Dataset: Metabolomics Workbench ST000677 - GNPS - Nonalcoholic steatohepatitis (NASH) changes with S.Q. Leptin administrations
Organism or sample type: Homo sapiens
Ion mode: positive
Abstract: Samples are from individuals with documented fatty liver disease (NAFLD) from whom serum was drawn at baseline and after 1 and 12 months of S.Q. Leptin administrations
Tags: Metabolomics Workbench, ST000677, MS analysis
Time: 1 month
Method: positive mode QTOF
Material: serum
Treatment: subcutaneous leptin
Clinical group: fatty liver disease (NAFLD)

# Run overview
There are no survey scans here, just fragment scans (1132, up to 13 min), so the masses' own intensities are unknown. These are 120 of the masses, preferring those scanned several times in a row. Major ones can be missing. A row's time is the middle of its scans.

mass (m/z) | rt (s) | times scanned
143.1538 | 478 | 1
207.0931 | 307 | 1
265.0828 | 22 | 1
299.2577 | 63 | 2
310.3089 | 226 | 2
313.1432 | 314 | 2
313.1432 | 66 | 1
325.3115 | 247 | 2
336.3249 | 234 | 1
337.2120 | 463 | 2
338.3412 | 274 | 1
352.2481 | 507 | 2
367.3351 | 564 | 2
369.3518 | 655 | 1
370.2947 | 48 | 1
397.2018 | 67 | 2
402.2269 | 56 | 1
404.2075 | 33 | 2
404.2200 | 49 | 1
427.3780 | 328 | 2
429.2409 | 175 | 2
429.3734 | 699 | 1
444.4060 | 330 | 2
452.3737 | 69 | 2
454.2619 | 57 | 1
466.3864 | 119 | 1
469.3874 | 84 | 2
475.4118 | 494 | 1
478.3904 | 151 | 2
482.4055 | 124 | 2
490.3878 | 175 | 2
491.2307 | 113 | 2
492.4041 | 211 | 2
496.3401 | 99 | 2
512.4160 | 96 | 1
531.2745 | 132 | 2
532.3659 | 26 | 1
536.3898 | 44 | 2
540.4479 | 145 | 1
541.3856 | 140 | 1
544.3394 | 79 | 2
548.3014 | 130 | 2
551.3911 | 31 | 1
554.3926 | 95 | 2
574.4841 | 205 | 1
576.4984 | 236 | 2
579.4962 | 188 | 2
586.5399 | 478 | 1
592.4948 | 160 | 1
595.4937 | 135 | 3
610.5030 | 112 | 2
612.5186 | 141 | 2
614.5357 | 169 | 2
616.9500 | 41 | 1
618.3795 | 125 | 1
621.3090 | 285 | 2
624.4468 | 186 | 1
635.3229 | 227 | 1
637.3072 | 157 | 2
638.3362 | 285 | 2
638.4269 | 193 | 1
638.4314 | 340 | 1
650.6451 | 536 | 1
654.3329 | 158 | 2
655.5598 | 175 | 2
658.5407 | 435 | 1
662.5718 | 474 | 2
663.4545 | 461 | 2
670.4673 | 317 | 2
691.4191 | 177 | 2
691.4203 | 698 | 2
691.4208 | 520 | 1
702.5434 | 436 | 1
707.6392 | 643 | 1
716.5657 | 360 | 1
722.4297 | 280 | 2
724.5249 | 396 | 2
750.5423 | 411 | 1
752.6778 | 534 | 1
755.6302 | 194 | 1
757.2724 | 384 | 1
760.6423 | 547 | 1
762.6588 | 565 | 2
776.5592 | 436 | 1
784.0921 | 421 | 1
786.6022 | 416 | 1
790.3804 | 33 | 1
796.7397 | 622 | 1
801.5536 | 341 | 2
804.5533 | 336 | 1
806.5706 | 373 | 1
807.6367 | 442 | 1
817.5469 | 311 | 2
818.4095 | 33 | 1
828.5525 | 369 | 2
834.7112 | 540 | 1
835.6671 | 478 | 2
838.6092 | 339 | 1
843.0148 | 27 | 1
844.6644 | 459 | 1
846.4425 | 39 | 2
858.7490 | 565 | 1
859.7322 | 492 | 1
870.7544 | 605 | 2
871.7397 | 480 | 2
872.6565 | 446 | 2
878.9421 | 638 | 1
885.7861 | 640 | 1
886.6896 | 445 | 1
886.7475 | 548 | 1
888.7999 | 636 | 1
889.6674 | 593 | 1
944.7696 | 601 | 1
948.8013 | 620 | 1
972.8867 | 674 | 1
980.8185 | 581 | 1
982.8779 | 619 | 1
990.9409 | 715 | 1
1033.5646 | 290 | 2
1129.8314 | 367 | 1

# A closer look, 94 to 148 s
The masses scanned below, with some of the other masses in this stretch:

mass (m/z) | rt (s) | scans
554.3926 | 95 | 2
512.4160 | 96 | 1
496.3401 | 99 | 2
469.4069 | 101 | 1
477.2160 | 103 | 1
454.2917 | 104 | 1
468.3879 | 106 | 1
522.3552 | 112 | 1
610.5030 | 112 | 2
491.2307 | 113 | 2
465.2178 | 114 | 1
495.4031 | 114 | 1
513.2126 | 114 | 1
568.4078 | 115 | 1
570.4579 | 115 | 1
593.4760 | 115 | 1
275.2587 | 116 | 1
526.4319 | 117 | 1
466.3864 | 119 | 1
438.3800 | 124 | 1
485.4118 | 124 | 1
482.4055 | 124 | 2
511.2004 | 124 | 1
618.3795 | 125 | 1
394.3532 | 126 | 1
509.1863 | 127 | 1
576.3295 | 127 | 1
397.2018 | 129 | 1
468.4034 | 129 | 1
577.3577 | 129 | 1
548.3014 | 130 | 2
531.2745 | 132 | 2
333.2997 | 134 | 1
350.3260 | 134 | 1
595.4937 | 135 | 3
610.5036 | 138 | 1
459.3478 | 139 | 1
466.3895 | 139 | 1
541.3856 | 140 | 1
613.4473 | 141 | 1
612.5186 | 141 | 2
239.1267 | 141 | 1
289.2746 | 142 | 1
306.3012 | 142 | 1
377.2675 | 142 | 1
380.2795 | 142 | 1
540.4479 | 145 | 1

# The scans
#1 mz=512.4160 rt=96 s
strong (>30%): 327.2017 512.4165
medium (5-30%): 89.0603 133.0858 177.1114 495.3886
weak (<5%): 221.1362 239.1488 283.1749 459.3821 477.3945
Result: Likely formula C26H54O8 ([M+NH4]+, ion C26H58NO8+). Confidence 0.97. Likely class: Organooxygen compounds.
Possible structures for C26H54O8 [M+NH4]+ (probability): 0.18 Dodecylheptaglycol, CCCCCCCCCCCCOCCOCCOCCOCCOCCOCCOCCO; 0.07 CCCCCCCCCCC(C)OCCOCCOCCOCCOCCOCCOCCO (in silico); 0.06 CCCCCCCC(CCCC)OCCOCCOCCOCCOCCOCCOCCO; 0.69 something else

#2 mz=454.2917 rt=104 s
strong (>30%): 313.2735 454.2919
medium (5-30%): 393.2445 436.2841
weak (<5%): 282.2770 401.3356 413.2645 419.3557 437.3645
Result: lysophosphatidylethanolamine; LPE 16:0; C21H44NO7P; [M+H]+. The spectrum gives chain length, not branching or attachment site.

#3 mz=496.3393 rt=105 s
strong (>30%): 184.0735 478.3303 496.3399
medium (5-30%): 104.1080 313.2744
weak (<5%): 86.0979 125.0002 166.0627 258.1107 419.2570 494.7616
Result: lysophosphatidylcholine; LPC 16:0; C24H50NO7P; [M+H]+.

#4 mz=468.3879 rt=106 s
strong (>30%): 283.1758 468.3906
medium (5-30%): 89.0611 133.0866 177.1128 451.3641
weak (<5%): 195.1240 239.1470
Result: Likely formula C24H50O7 ([M+NH4]+, ion C24H54NO7+). Confidence 0.98. Likely class: Organooxygen compounds.
Possible structures for C24H50O7 [M+NH4]+ (probability): 0.45 Hexaethylene glycol monododecyl ether, CCCCCCCCCCCCOCCOCCOCCOCCOCCOCCO; 0.04 CCCCCCCCCCC(C)OCCOCCOCCOCCOCCOCCO (in silico); 0.03 CCCCCCCC(CCCC)OCCOCCOCCOCCOCCOCCO; 0.48 something else

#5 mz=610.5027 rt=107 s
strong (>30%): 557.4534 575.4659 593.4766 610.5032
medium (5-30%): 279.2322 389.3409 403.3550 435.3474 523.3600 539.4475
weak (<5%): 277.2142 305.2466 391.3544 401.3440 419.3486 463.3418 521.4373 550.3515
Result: Likely formula C36H64O6 ([M+NH4]+, ion C36H68NO6+). Confidence 0.98.

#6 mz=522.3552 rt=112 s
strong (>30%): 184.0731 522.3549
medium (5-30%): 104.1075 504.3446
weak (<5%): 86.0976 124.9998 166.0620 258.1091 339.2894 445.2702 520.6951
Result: lysophosphatidylcholine; LPC 18:1; C26H52NO7P; [M+H]+.

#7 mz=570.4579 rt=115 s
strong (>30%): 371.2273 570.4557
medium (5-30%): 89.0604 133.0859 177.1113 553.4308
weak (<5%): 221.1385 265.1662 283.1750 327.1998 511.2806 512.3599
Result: Likely formula C29H60O9 ([M+NH4]+, ion C29H64NO9+). Confidence 0.96.
Possible structures for C29H60O9 [M+NH4]+ (probability): 0.23 CCCCCCCCCCCC(C)OCCOCCOCCOCCOCCOCCOCCOCCO; 0.06 CCCCCCCCCCCCCOCCOCCOCCOCCOCCOCCOCCOCCO; 0.03 CCCCCCC(CCCCCC)OCCOCCOCCOCCOCCOCCOCCOCCO (in silico); 0.68 something else

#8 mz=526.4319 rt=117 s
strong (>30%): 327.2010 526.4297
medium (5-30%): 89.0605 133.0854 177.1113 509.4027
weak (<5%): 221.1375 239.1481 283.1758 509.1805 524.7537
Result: Likely formula C27H56O8 ([M+NH4]+, ion C27H60NO8+). Confidence 0.92.

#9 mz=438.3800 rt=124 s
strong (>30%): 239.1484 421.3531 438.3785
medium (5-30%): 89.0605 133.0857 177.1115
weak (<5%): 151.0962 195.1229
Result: Likely formula C23H48O6 ([M+NH4]+, ion C23H52NO6+). Confidence 0.98.
Possible structures for C23H48O6 [M+NH4]+ (probability): 0.20 2-[2-[2-[2-(2-tridecoxyethoxy)ethoxy]ethoxy]ethoxy]ethanol, CCCCCCCCCCCCCOCCOCCOCCOCCOCCO; 0.08 CCCCCCCCCCCC(C)OCCOCCOCCOCCOCCO (in silico); 0.03 CC(C)CC(C)CCCC(C)CCOCCOCCOCCOCCOCCO; 0.69 something else

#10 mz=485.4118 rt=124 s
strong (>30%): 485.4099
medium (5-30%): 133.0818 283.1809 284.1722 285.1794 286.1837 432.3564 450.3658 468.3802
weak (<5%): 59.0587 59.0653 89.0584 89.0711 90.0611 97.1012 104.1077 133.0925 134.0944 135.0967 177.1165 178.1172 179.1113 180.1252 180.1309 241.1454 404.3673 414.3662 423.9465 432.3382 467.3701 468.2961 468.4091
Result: Low-mass fragments fit 104.1077 C5H14NO+, 97.1012 C7H13+.

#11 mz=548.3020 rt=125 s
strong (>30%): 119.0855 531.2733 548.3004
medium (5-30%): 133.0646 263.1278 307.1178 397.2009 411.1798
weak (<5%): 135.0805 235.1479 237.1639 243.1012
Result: Likely formula C33H38O6 ([M+NH4]+, ion C33H42NO6+). Confidence 0.90.

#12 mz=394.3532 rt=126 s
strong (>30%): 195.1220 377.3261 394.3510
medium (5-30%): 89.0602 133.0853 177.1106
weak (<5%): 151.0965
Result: Likely formula C21H44O5 ([M+NH4]+, ion C21H48NO5+). Confidence 0.95.
Possible structures for C21H44O5 [M+NH4]+ (probability): 0.26 2-[2-[2-(2-tridecoxyethoxy)ethoxy]ethoxy]ethanol, CCCCCCCCCCCCCOCCOCCOCCOCCO; 0.03 2-[2-[2-[2-(11-methyldodecoxy)ethoxy]ethoxy]ethoxy]ethanol, CC(C)CCCCCCCCCCOCCOCCOCCOCCO; 0.71 something else

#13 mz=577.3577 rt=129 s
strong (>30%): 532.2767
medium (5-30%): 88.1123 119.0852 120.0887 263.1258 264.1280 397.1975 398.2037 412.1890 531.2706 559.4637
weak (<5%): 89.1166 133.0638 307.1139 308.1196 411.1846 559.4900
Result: Low-mass fragments fit 119.0852 C9H11+, 88.1123 C5H14N+.

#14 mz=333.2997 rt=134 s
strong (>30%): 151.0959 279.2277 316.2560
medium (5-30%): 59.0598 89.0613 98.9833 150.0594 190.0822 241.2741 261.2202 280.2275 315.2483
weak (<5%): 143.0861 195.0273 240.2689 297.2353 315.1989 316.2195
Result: Best ion formula, uncertain: C19H41O4+. This scan alone may not settle the call.

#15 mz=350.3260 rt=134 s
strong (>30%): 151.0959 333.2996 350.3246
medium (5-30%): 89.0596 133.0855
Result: Tentatively 2-[2-(2-tridecoxyethoxy)ethoxy]ethanol, CCCCCCCCCCCCCOCCOCCOCCO or a related isomer (C19H40O4, [M+NH4]+). Confidence 0.51. Likely class: Organooxygen compounds.

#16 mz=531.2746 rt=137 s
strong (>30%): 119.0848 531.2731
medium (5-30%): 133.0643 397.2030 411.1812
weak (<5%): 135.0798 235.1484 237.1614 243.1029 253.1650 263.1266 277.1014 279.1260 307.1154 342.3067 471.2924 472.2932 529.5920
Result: This mass peaks at the same time as that of scan 11, and together they fit one molecule, C33H38O6, as [M+NH4]+ there and [M+H]+ here. The ion is then C33H39O6+.

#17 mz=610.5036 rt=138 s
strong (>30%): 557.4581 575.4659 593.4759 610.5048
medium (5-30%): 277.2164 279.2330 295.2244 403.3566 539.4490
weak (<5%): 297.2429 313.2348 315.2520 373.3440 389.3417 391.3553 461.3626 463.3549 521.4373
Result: Likely formula C36H64O6 ([M+NH4]+, ion C36H68NO6+). Confidence 0.99.

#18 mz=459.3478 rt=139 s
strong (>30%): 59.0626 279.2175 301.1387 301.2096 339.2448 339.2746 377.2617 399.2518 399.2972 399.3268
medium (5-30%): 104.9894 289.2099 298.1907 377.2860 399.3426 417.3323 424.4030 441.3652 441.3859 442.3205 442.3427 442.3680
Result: Precursor loses NH3 to 442.3205, C2H4O2 to 399.3268.

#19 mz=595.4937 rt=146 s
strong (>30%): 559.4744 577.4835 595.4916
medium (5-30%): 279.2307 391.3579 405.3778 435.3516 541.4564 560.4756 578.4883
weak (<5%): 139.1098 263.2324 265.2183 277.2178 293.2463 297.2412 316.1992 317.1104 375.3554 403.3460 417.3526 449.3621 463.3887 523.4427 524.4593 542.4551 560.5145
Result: Likely formula C36H66O6 ([M+H]+, ion C36H67O6+). Confidence 0.86.

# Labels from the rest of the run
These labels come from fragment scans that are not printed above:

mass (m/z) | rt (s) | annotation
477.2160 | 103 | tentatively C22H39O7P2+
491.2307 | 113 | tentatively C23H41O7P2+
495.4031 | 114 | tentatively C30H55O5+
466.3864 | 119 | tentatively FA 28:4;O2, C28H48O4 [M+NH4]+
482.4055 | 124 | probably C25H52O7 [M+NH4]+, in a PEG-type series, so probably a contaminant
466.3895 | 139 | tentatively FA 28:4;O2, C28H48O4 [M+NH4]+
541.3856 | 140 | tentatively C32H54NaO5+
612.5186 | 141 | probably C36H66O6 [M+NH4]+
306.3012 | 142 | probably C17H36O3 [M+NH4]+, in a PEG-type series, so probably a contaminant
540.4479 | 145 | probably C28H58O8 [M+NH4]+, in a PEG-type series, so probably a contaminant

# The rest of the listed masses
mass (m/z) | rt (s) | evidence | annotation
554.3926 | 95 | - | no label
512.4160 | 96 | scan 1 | probably C26H54O8 [M+NH4]+
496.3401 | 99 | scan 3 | LPC 16:0, C24H50NO7P [M+H]+
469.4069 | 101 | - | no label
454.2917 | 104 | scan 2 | LPE 16:0, C21H44NO7P [M+H]+
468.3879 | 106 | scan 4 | probably C24H50O7 [M+NH4]+
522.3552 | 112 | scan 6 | LPC 18:1, C26H52NO7P [M+H]+
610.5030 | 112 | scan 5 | probably C36H64O6 [M+NH4]+
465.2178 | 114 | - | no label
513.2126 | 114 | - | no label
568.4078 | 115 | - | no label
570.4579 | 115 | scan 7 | probably C29H60O9 [M+NH4]+, in a PEG-type series, so probably a contaminant
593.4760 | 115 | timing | probably [M+H]+ of the molecule that gives 610.5030 (C36H64O6)
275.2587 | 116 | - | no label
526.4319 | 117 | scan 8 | probably C27H56O8 [M+NH4]+, in a PEG-type series, so probably a contaminant
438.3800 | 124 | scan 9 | probably C23H48O6 [M+NH4]+, in a PEG-type series, so probably a contaminant
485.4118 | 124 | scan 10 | no label
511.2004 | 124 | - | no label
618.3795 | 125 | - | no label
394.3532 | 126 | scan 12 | probably C21H44O5 [M+NH4]+, in a PEG-type series, so probably a contaminant
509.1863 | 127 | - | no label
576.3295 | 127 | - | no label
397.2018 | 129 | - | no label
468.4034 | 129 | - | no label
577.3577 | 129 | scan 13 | no label
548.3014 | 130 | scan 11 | probably C33H38O6 [M+NH4]+
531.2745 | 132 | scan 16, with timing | probably [M+H]+ of the molecule that gives 548.3014 (C33H38O6)
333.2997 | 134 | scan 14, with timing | probably [M+H]+ of the molecule that gives 350.3260 (tentatively 2-[2-(2-tridecoxyethoxy)ethoxy]ethanol or an isomer), usually a lab contaminant
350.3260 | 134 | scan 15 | tentatively 2-[2-(2-tridecoxyethoxy)ethoxy]ethanol or an isomer, C19H40O4 [M+NH4]+, usually a lab contaminant
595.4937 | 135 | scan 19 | probably C36H66O6 [M+H]+
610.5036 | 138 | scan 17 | probably C36H64O6 [M+NH4]+
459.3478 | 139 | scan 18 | no label
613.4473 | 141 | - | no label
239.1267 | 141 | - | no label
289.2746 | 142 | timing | probably [M+H]+ of the molecule that gives 306.3012 (C17H36O3), in a PEG-type series, so probably a contaminant
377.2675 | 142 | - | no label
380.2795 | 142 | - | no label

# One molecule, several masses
- At 112 s, 2 masses probably come from one molecule, C36H64O6: 610.5030 [M+NH4]+ and 593.4760 [M+H]+.
- At 130 s, 2 masses probably come from one molecule, C33H38O6: 548.3014 [M+NH4]+ and 531.2745 [M+H]+.
- At 134 s, 2 masses probably come from one molecule, tentatively 2-[2-(2-tridecoxyethoxy)ethoxy]ethanol or an isomer (C19H40O4), usually a lab contaminant: 350.3260 [M+NH4]+ and 333.2997 [M+H]+.
- At 142 s, 2 masses probably come from one molecule, C17H36O3, in a PEG-type series, so probably a contaminant: 306.3012 [M+NH4]+ and 289.2746 [M+H]+.